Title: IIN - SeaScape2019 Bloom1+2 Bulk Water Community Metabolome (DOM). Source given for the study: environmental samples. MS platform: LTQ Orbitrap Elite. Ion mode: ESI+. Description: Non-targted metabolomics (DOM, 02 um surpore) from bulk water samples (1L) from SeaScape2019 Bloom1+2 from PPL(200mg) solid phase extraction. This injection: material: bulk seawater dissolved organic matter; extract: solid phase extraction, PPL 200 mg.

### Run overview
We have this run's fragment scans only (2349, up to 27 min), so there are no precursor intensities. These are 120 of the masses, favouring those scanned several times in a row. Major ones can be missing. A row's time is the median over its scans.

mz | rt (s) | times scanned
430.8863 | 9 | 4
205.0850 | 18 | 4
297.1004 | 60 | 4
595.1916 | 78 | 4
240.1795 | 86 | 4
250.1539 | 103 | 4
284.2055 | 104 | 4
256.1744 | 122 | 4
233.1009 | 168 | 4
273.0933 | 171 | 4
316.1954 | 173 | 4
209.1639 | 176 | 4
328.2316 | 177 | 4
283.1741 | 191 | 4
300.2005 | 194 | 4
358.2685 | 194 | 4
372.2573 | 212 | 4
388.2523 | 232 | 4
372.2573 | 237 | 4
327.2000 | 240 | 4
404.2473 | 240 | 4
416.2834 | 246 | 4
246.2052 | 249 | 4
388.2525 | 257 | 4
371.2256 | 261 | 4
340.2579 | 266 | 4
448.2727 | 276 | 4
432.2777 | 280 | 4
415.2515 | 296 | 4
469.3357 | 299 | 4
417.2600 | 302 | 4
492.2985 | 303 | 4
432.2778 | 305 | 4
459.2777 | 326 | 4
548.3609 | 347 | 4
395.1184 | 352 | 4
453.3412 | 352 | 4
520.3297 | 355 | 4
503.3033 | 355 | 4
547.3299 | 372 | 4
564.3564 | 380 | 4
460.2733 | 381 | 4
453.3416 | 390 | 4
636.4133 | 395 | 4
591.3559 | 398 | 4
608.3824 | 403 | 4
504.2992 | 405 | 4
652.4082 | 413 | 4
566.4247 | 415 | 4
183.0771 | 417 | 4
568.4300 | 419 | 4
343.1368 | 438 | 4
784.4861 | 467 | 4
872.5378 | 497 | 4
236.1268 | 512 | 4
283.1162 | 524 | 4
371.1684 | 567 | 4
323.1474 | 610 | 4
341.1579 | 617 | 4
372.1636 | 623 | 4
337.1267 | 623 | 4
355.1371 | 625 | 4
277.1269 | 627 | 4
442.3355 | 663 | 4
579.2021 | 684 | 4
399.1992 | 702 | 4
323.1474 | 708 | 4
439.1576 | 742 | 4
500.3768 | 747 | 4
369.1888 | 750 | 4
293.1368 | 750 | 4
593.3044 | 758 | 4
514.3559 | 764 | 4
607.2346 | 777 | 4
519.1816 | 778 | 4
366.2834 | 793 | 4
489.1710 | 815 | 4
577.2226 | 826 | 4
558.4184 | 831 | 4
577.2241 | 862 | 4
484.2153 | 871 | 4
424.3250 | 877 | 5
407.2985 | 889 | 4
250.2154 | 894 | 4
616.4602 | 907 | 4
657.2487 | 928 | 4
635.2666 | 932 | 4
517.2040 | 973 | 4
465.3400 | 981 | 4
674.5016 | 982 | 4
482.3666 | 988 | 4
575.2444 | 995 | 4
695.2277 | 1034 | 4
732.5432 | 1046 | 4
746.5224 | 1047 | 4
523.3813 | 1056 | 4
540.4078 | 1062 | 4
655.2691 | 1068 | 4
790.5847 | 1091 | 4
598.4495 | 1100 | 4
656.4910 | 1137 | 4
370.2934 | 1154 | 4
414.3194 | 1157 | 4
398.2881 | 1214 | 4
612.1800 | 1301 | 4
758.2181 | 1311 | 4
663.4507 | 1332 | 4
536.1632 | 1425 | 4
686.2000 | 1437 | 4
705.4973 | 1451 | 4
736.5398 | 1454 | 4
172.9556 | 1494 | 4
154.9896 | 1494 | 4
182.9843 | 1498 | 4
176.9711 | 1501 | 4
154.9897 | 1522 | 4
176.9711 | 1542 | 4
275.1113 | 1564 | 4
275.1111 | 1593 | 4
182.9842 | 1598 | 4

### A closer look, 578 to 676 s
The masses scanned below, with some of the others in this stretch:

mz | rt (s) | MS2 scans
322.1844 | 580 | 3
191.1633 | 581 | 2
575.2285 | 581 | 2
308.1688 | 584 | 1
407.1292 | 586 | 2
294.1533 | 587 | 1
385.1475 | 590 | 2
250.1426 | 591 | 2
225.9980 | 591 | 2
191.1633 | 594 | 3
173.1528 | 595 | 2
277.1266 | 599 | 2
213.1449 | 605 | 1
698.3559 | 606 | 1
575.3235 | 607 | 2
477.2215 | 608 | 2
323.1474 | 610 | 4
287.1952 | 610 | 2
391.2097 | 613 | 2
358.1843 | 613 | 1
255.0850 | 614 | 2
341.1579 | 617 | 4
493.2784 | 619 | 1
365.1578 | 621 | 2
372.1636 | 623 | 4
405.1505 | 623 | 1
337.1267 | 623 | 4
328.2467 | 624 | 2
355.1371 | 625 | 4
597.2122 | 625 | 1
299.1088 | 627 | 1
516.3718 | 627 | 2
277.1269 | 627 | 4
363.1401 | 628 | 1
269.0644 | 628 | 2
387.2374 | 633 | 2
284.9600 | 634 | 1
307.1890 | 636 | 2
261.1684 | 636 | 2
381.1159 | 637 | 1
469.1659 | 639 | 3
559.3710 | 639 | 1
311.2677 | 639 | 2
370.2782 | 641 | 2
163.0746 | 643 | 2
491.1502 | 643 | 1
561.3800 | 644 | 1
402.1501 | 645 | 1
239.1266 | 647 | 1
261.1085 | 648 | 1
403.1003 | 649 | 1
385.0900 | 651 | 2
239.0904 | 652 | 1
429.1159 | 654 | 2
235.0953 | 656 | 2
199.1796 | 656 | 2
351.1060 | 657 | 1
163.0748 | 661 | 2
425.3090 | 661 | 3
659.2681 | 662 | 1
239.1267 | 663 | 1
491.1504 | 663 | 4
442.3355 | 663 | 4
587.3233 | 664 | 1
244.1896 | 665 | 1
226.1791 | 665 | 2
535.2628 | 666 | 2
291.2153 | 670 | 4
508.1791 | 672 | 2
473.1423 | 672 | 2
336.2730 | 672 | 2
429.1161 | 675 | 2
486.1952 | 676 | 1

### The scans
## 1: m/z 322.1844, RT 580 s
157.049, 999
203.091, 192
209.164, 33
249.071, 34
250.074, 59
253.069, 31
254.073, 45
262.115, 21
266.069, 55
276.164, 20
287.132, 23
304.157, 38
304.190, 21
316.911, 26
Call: Ion C14H28NO7+, likely [M+NH4]+ of C14H24O7; structure open. A better scan would help confirm this.
Peaks:
203.091: C9H15O5+
157.049: C7H9O4+

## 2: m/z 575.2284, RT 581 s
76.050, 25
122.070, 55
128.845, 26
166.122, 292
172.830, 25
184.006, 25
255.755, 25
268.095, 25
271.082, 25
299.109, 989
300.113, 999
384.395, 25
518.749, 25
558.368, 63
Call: Tentative composition C24H40NaO14+. A better scan would help confirm this.
Peaks:
300.113: C21H16O2+•
299.109: C12H20NaO7+

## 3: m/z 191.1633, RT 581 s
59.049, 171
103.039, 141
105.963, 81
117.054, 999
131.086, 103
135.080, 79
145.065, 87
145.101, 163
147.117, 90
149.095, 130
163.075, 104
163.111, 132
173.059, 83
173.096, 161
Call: Tentative composition C10H23O3+. A better scan would help confirm this.

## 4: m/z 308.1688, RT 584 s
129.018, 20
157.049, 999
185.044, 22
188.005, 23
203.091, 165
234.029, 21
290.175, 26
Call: Ion C13H26NO7+, likely [M+NH4]+ of C13H22O7; structure open.
Peaks:
203.091: C9H15O5+
157.049: C7H9O4+

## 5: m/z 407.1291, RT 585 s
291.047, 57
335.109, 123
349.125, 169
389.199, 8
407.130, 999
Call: Ion C18H24NaO9+, likely [M+Na]+ of C18H24O9; structure open.
Peaks:
407.130: precursor
349.125: C16H22NaO7+ loss of C2H2O2
335.109: C15H20NaO7+ loss of C3H4O2
291.047: C12H12NaO7+

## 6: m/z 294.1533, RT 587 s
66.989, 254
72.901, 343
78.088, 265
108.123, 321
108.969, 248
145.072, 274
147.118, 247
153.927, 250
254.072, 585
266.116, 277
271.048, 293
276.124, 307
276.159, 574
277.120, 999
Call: Tentative composition C12H24NO7+. A better scan would help confirm this.

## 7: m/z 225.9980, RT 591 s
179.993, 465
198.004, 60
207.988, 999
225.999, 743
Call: Likely 2-(1,3-benzothiazol-2-ylsulfanyl)acetic acid, O=C(O)CSc1nc2ccccc2s1 (C9H7NO2S2, [M+H]+). Likely class: Benzothiazoles.
Peaks:
225.999: precursor
207.988: C9H6NOS2+ loss of H2O
198.004: C8H8NOS2+ loss of CO
179.993: C8H6NS2+ loss of CH2O2
Chance of each structure for C9H7NO2S2 [M+H]+:
2-(1,3-benzothiazol-2-ylsulfanyl)acetic acid, O=C(O)CSc1nc2ccccc2s1 (0.79)
something else (0.21)

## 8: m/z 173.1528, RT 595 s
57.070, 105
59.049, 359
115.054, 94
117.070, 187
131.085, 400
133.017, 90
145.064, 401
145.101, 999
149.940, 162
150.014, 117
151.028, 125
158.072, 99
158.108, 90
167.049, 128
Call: Ion formula C10H21O2+; adduct and structure open.

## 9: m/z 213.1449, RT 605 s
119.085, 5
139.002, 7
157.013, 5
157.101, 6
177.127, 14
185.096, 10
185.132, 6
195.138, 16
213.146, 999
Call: Tentative composition C10H22NaO3+. Another ion of the same compound would help confirm this.

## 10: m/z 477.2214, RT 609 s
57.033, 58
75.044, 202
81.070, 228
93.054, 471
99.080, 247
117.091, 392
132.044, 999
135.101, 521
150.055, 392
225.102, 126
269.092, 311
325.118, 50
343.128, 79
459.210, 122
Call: Ion C24H33N2O8+, likely [M+H]+ of C24H32N2O8; structure open. Likely class: Benzene and substituted derivatives.
Peaks:
459.210: C24H31N2O7+ loss of H2O
343.128: C18H19N2O5+
269.092: C15H13N2O3+
225.102: C14H13N2O+
150.055: C8H8NO2+
135.101: C6H15O3+
132.044: C8H6NO+
117.091: C6H13O2+
99.080: C6H11O+
93.054: C3H9O3+
81.070: C6H9+
75.044: C3H7O2+
57.033: C3H5O+

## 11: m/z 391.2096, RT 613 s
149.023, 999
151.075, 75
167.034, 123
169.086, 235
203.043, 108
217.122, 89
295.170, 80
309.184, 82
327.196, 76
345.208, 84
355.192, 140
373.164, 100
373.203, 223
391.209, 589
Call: Ion C22H31O6+, likely [M+H]+ of C22H30O6; structure open.
Peaks:
391.209: precursor
309.184: C21H25O2+
217.122: C14H17O2+
169.086: C9H13O3+
167.034: C8H7O4+
151.075: C9H11O2+
149.023: C8H5O3+

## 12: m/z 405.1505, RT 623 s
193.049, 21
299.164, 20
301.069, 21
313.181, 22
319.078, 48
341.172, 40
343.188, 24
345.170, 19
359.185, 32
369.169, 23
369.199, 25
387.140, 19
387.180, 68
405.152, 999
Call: Tentative composition C19H26NaO8+.

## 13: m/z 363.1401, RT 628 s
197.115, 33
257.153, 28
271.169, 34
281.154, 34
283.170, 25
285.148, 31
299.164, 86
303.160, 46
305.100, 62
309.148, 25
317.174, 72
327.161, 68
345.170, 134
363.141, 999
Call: Tentative composition C17H24NaO7+. Another ion of the same compound would help confirm this.

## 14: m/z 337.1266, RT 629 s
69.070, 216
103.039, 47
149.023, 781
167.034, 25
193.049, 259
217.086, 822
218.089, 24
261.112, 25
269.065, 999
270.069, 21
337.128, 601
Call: Ion C17H21O7+, likely [M+H]+ of C17H20O7; structure open. Likely class: Benzene and substituted derivatives.
Peaks:
337.128: precursor
269.065: C12H13O7+ loss of C5H8
217.086: C13H13O3+
193.049: C10H9O4+
149.023: C8H5O3+
103.039: C4H7O3+
69.070: C5H9+

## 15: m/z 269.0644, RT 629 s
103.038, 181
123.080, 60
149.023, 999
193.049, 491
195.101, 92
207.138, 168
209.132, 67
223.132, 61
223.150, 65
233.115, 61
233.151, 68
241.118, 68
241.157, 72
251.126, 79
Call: Ion C12H13O7+, likely [M+H]+ of C12H12O7; structure open.
Peaks:
193.049: C10H9O4+ loss of C2H4O3
149.023: C8H5O3+
123.080: C8H11O+
103.038: C4H7O3+

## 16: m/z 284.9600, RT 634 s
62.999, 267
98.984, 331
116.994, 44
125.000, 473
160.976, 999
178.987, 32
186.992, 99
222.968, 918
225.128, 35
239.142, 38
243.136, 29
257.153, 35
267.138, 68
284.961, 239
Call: C6H12Cl3O4P, seen as [M+H]+. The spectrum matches Tris(2-chloroethyl) phosphate, O=P(OCCCl)(OCCCl)OCCCl (MSI level 2). (Organic phosphoric acids and derivatives)

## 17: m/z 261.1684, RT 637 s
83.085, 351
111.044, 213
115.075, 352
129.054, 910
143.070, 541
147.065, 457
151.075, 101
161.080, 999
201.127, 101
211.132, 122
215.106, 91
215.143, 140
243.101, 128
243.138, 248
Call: Ion C13H25O5+, likely [M+H]+ of C13H24O5; structure open.
Peaks:
211.132: C12H19O3+
161.080: C7H13O4+
147.065: C6H11O4+
143.070: C7H11O3+
129.054: C6H9O3+
115.075: C6H11O2+
111.044: C6H7O2+
83.085: C6H11+
Chance of each structure for C13H24O5 [M+H]+:
6-O-(6-hydroxyhexyl) 1-O-methyl hexanedioate, COC(=O)CCCCC(=O)OCCCCCCO (0.10)
something else (0.90)

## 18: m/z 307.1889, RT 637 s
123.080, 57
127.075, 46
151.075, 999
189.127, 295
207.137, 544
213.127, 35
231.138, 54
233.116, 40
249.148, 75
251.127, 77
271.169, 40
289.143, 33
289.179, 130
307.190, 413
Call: Ion formula C18H27O4+; adduct and structure open.
Peaks:
307.190: precursor
289.179: C18H25O3+ loss of H2O
271.169: C18H23O2+ loss of 2 H2O
251.127: C14H19O4+ loss of C4H8
249.148: C15H21O3+ loss of C3H6O
233.116: C14H17O3+ loss of C4H10O
231.138: C15H19O2+ loss of C3H8O2
207.137: C13H19O2+
189.127: C13H17O+
151.075: C9H11O2+
127.075: C7H11O2+
123.080: C8H11O+

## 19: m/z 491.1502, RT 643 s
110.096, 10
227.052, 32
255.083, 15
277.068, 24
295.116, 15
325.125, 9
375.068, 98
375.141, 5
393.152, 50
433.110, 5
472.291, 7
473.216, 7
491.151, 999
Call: Ion C22H28NaO11+, likely [M+Na]+ of C22H28O11; structure open.
Peaks:
491.151: precursor
433.110: C19H22NaO10+ loss of C3H6O
375.068: C16H16NaO9+
325.125: C14H22NaO7+
295.116: C15H19O6+
277.068: C12H14NaO6+
255.083: C10H16NaO6+
227.052: C8H12NaO6+

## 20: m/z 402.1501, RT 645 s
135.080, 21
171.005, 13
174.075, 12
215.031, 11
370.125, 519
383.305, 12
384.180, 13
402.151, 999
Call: Tentative composition C19H25NNaO7+.
Peaks:
402.151: precursor
370.125: C18H21NNaO6+ loss of CH4O
135.080: C9H11O+

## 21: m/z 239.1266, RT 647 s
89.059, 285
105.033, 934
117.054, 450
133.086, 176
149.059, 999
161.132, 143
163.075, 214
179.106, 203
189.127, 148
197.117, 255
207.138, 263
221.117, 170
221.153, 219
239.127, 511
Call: Ion C13H19O4+, likely [M+H]+ of C13H18O4; structure open.
Peaks:
239.127: precursor
221.117: C13H17O3+ loss of H2O
197.117: C11H17O3+ loss of C2H2O
179.106: C11H15O2+ loss of C2H4O2
163.075: C10H11O2+ loss of C3H8O2
161.132: C12H17+ loss of CH2O4
149.059: C9H9O2+ loss of C4H10O2
133.086: C6H13O3+
117.054: C5H9O3+
105.033: C7H5O+
89.059: C4H9O2+

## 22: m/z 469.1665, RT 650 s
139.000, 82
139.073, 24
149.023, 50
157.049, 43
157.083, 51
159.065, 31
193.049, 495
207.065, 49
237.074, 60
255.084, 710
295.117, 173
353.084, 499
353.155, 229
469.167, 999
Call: Ion C20H30NaO11+, likely [M+Na]+ of C20H30O11; structure open. Likely class: Carboxylic acids and derivatives.
Peaks:
469.167: precursor
353.155: C16H26NaO7+
353.084: C14H18NaO9+
295.117: C15H19O6+
255.084: C10H16NaO6+
237.074: C10H14NaO5+
207.065: C11H11O4+
193.049: C10H9O4+
159.065: C7H11O4+
157.083: C6H14NaO3+
157.049: C7H9O4+
149.023: C8H5O3+
139.000: C4H4NaO4+

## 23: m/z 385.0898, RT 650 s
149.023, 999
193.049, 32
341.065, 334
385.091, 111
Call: Ion formula C20H17O8+; adduct and structure open.
Peaks:
385.091: precursor
341.065: C18H13O7+ loss of C2H4O
149.023: C8H5O3+

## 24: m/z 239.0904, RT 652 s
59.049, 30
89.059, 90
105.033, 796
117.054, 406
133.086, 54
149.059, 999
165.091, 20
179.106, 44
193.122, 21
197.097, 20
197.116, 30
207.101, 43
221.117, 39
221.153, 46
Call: Formula candidates: C12H15O5+ 0.80. The first would be C12H14O5 as [M+H]+. Under C12H15O5+: fragments: 149.059 C9H9O2+, 117.054 C5H9O3+, 105.033 C7H5O+, 89.059 C4H9O2+. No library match.

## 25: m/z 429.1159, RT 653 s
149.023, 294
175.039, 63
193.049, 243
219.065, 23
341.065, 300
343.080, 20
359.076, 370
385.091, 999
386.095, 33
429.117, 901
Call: Ion formula C22H21O9+; adduct and structure open. Likely class: Carboxylic acids and derivatives.
Peaks:
429.117: precursor
385.091: C20H17O8+ loss of C2H4O
359.076: C18H15O8+ loss of C4H6O
341.065: C18H13O7+ loss of C4H8O2
193.049: C10H9O4+
175.039: C10H7O3+
149.023: C8H5O3+

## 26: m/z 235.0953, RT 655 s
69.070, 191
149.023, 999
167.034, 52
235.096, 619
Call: Ion formula C13H15O4+; adduct and structure open.
Peaks:
235.096: precursor
167.034: C8H7O4+ loss of C5H8
149.023: C8H5O3+ loss of C5H10O
69.070: C5H9+

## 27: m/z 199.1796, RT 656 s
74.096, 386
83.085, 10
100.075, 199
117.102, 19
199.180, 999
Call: Ion C11H23N2O+, likely [M+H]+ of C11H22N2O; structure open. Likely class: Organic carbonic acids and derivatives.
Peaks:
199.180: precursor
117.102: C5H13N2O+ loss of C6H10
100.075: C5H10NO+ loss of C6H13N
74.096: C4H12N+
Chance of each structure for C11H22N2O [M+H]+:
3-cyclohexyl-1,1-diethylurea, CCN(CC)C(=O)NC1CCCCC1 (0.20)
something else (0.80)

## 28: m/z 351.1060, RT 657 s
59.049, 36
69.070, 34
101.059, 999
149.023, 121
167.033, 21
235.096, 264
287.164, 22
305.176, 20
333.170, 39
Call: Tentative composition C17H19O8+.
Peaks:
235.096: C13H15O4+
149.023: C8H5O3+
101.059: C5H9O2+

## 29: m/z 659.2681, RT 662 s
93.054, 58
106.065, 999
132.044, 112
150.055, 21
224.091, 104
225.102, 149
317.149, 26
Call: Ion formula C35H39N4O9+; adduct and structure open.
Peaks:
225.102: C14H13N2O+
224.091: C11H14NO4+
132.044: C8H6NO+
106.065: C7H8N+
93.054: C3H9O3+

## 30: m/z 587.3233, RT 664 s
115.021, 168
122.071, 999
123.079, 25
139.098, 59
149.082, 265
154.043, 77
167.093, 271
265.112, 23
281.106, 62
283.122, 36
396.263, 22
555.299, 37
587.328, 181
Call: Small ions: 167.093 C7H11N4O+, 149.082 C7H9N4+, 139.098 C6H11N4+, 122.071 C6H8N3+. Formula candidates: C31H47N4O5S+ 0.10. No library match.

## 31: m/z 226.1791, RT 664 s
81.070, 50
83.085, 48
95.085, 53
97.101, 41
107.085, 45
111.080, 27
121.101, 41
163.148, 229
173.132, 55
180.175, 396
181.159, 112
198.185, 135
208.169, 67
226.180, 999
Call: Ion formula C13H24NO2+; adduct and structure open.
Peaks:
226.180: precursor
208.169: C13H22NO+ loss of H2O
198.185: C12H24NO+ loss of CO
181.159: C12H21O+ loss of CH3NO
180.175: C12H22N+ loss of CH2O2
173.132: C13H17+ loss of 2 H2O + NH3
163.148: C12H19+ loss of CH5NO2
121.101: C9H13+
111.080: C7H11O+
107.085: C8H11+
97.101: C7H13+
95.085: C7H11+
83.085: C6H11+
81.070: C6H9+

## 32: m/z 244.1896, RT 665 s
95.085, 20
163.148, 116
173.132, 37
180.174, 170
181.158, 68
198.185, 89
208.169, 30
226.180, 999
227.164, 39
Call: Ion C13H26NO3+, likely [M+H]+ of C13H25NO3; structure open. Likely class: Fatty Acyls.
Peaks:
226.180: C13H24NO2+ loss of H2O
198.185: C12H24NO+ loss of CH2O2
181.158: C12H21O+ loss of CH5NO2
180.174: C12H22N+ loss of CH2O2 + H2O
163.148: C12H19+
Chance of each structure for C13H25NO3 [M+H]+:
13-amino-13-oxotridecanoic acid, NC(=O)CCCCCCCCCCCC(=O)O (in silico) (0.21)
something else (0.79)

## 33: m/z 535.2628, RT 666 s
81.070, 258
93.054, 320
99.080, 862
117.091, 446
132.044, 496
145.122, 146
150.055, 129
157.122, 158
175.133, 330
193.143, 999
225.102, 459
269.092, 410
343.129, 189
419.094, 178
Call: Ion C27H39N2O9+, likely [M+H]+ of C27H38N2O9; structure open.
Peaks:
343.129: C18H19N2O5+
269.092: C15H13N2O3+
225.102: C14H13N2O+
193.143: C9H21O4+
175.133: C9H19O3+
157.122: C9H17O2+
150.055: C8H8NO2+
145.122: C8H17O2+
132.044: C8H6NO+
117.091: C6H13O2+
99.080: C6H11O+
93.054: C3H9O3+
81.070: C6H9+

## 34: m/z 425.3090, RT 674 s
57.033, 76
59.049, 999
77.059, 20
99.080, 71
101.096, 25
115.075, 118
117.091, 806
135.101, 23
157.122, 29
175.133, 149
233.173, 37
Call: Putatively PPG (7) (C21H44O8, [M+H]+): CC(O)COC(C)COC(C)COC(C)COC(C)COC(C)COC(C)CO. Class: Organooxygen compounds.
Peaks:
233.173: C12H25O4+
175.133: C9H19O3+
117.091: C6H13O2+
115.075: C6H11O2+
99.080: C6H11O+
59.049: C3H7O+
57.033: C3H5O+

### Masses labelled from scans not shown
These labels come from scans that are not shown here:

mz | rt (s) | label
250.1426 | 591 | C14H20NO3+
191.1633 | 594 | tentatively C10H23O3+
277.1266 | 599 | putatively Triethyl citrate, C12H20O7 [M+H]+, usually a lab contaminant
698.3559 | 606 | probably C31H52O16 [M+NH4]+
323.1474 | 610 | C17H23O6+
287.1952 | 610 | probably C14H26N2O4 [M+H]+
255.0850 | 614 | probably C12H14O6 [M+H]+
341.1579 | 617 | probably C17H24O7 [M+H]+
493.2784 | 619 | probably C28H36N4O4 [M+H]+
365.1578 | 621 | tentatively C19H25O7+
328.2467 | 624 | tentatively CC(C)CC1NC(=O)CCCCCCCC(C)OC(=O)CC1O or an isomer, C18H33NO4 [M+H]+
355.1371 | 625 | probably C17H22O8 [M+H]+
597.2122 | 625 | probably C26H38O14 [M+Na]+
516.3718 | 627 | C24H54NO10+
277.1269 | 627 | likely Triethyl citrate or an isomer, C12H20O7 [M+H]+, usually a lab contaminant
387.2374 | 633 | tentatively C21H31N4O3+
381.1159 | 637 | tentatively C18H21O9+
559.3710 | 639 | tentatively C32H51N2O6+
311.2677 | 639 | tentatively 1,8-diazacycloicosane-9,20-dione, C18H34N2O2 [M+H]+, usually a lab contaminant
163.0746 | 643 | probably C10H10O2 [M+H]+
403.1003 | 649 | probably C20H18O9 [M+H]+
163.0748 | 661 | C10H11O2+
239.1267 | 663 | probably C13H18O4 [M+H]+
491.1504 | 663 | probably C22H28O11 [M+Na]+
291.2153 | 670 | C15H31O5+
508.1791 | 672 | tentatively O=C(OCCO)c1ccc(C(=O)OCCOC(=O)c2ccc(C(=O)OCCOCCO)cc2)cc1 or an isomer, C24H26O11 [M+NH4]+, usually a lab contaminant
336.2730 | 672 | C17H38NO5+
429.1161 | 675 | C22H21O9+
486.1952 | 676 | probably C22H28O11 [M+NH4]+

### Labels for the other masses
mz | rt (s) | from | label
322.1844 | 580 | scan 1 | probably C14H24O7 [M+NH4]+
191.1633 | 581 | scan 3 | tentatively C10H23O3+
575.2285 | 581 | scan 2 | tentatively C24H40NaO14+
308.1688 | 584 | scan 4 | probably C13H22O7 [M+NH4]+
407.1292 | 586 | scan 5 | probably C18H24O9 [M+Na]+
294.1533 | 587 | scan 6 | tentatively C12H24NO7+
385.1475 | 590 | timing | probably [M+H]+ of the molecule that gives 407.1292 (C18H24O9)
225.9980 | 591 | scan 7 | likely 2-(1,3-benzothiazol-2-ylsulfanyl)acetic acid, C9H7NO2S2 [M+H]+, usually a lab contaminant
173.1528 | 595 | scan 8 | probably C10H21O2+
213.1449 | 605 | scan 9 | tentatively C10H22NaO3+
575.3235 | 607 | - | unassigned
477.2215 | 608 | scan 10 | probably C24H32N2O8 [M+H]+
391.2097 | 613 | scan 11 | probably C22H30O6 [M+H]+
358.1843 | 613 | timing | probably [M+NH4]+ of the molecule that gives 341.1579 (C17H24O7)
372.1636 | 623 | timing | probably [M+NH4]+ of the molecule that gives 355.1371 (C17H22O8)
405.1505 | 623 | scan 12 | tentatively C19H26NaO8+
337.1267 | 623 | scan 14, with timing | probably [M+H-H2O]+ of the molecule that gives 355.1371 (C17H22O8)
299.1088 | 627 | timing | probably [M+Na]+ of the molecule that gives 277.1269 (likely Triethyl citrate or an isomer), usually a lab contaminant
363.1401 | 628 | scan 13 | tentatively C17H24NaO7+
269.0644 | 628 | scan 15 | probably C12H12O7 [M+H]+
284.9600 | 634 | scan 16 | putatively Tris(2-chloroethyl) phosphate, C6H12Cl3O4P [M+H]+, usually a lab contaminant
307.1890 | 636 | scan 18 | C18H27O4+
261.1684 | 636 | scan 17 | probably C13H24O5 [M+H]+
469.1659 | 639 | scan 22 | probably C20H30O11 [M+Na]+
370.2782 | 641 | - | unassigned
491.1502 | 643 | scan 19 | probably C22H28O11 [M+Na]+
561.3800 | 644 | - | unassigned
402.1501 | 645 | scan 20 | tentatively C19H25NNaO7+
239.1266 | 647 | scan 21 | probably C13H18O4 [M+H]+
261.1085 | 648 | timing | probably [M+Na]+ of the molecule that gives 239.1266 (C13H18O4)
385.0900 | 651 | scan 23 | C20H17O8+
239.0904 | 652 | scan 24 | unassigned
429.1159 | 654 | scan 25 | C22H21O9+
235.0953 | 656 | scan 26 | C13H15O4+
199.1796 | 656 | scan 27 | probably C11H22N2O [M+H]+
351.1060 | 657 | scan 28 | tentatively C17H19O8+
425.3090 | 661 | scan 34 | putatively PPG (7), C21H44O8 [M+H]+, usually a lab contaminant
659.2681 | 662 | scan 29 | C35H39N4O9+
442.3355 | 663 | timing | probably [M+NH4]+ of the molecule that gives 425.3090 (putatively PPG (7)), usually a lab contaminant
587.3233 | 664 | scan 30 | unassigned
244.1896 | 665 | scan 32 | probably C13H25NO3 [M+H]+
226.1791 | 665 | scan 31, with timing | probably [M+H-H2O]+ of the molecule that gives 244.1896 (C13H25NO3)
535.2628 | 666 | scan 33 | probably C27H38N2O9 [M+H]+
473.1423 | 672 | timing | probably [M+H-H2O]+ of the molecule that gives 508.1791 (C24H26O11), usually a lab contaminant

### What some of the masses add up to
- At 586 s, 2 masses probably come from one molecule, C18H24O9: 407.1292 [M+Na]+ and 385.1475 [M+H]+.
- At 617 s, 2 masses probably come from one molecule, C17H24O7: 341.1579 [M+H]+ and 358.1843 [M+NH4]+.
- At 625 s, 3 masses probably come from one molecule, C17H22O8: 355.1371 [M+H]+, 372.1636 [M+NH4]+ and 337.1267 [M+H-H2O]+.
- At 627 s, 2 masses probably come from one molecule, likely Triethyl citrate or an isomer (C12H20O7), usually a lab contaminant: 277.1269 [M+H]+ and 299.1088 [M+Na]+.
- At 647 s, 2 masses probably come from one molecule, C13H18O4: 239.1266 [M+H]+ and 261.1085 [M+Na]+.
- At 661 s, 2 masses probably come from one molecule, putatively PPG (7) (C21H44O8), usually a lab contaminant: 425.3090 [M+H]+ and 442.3355 [M+NH4]+.
- At 665 s, 2 masses probably come from one molecule, C13H25NO3: 244.1896 [M+H]+ and 226.1791 [M+H-H2O]+.
- At 672 s, 2 masses probably come from one molecule, tentatively O=C(OCCO)c1ccc(C(=O)OCCOC(=O)c2ccc(C(=O)OCCOCCO)cc2)cc1 or an isomer (C24H26O11), usually a lab contaminant: 508.1791 [M+NH4]+ and 473.1423 [M+H-H2O]+.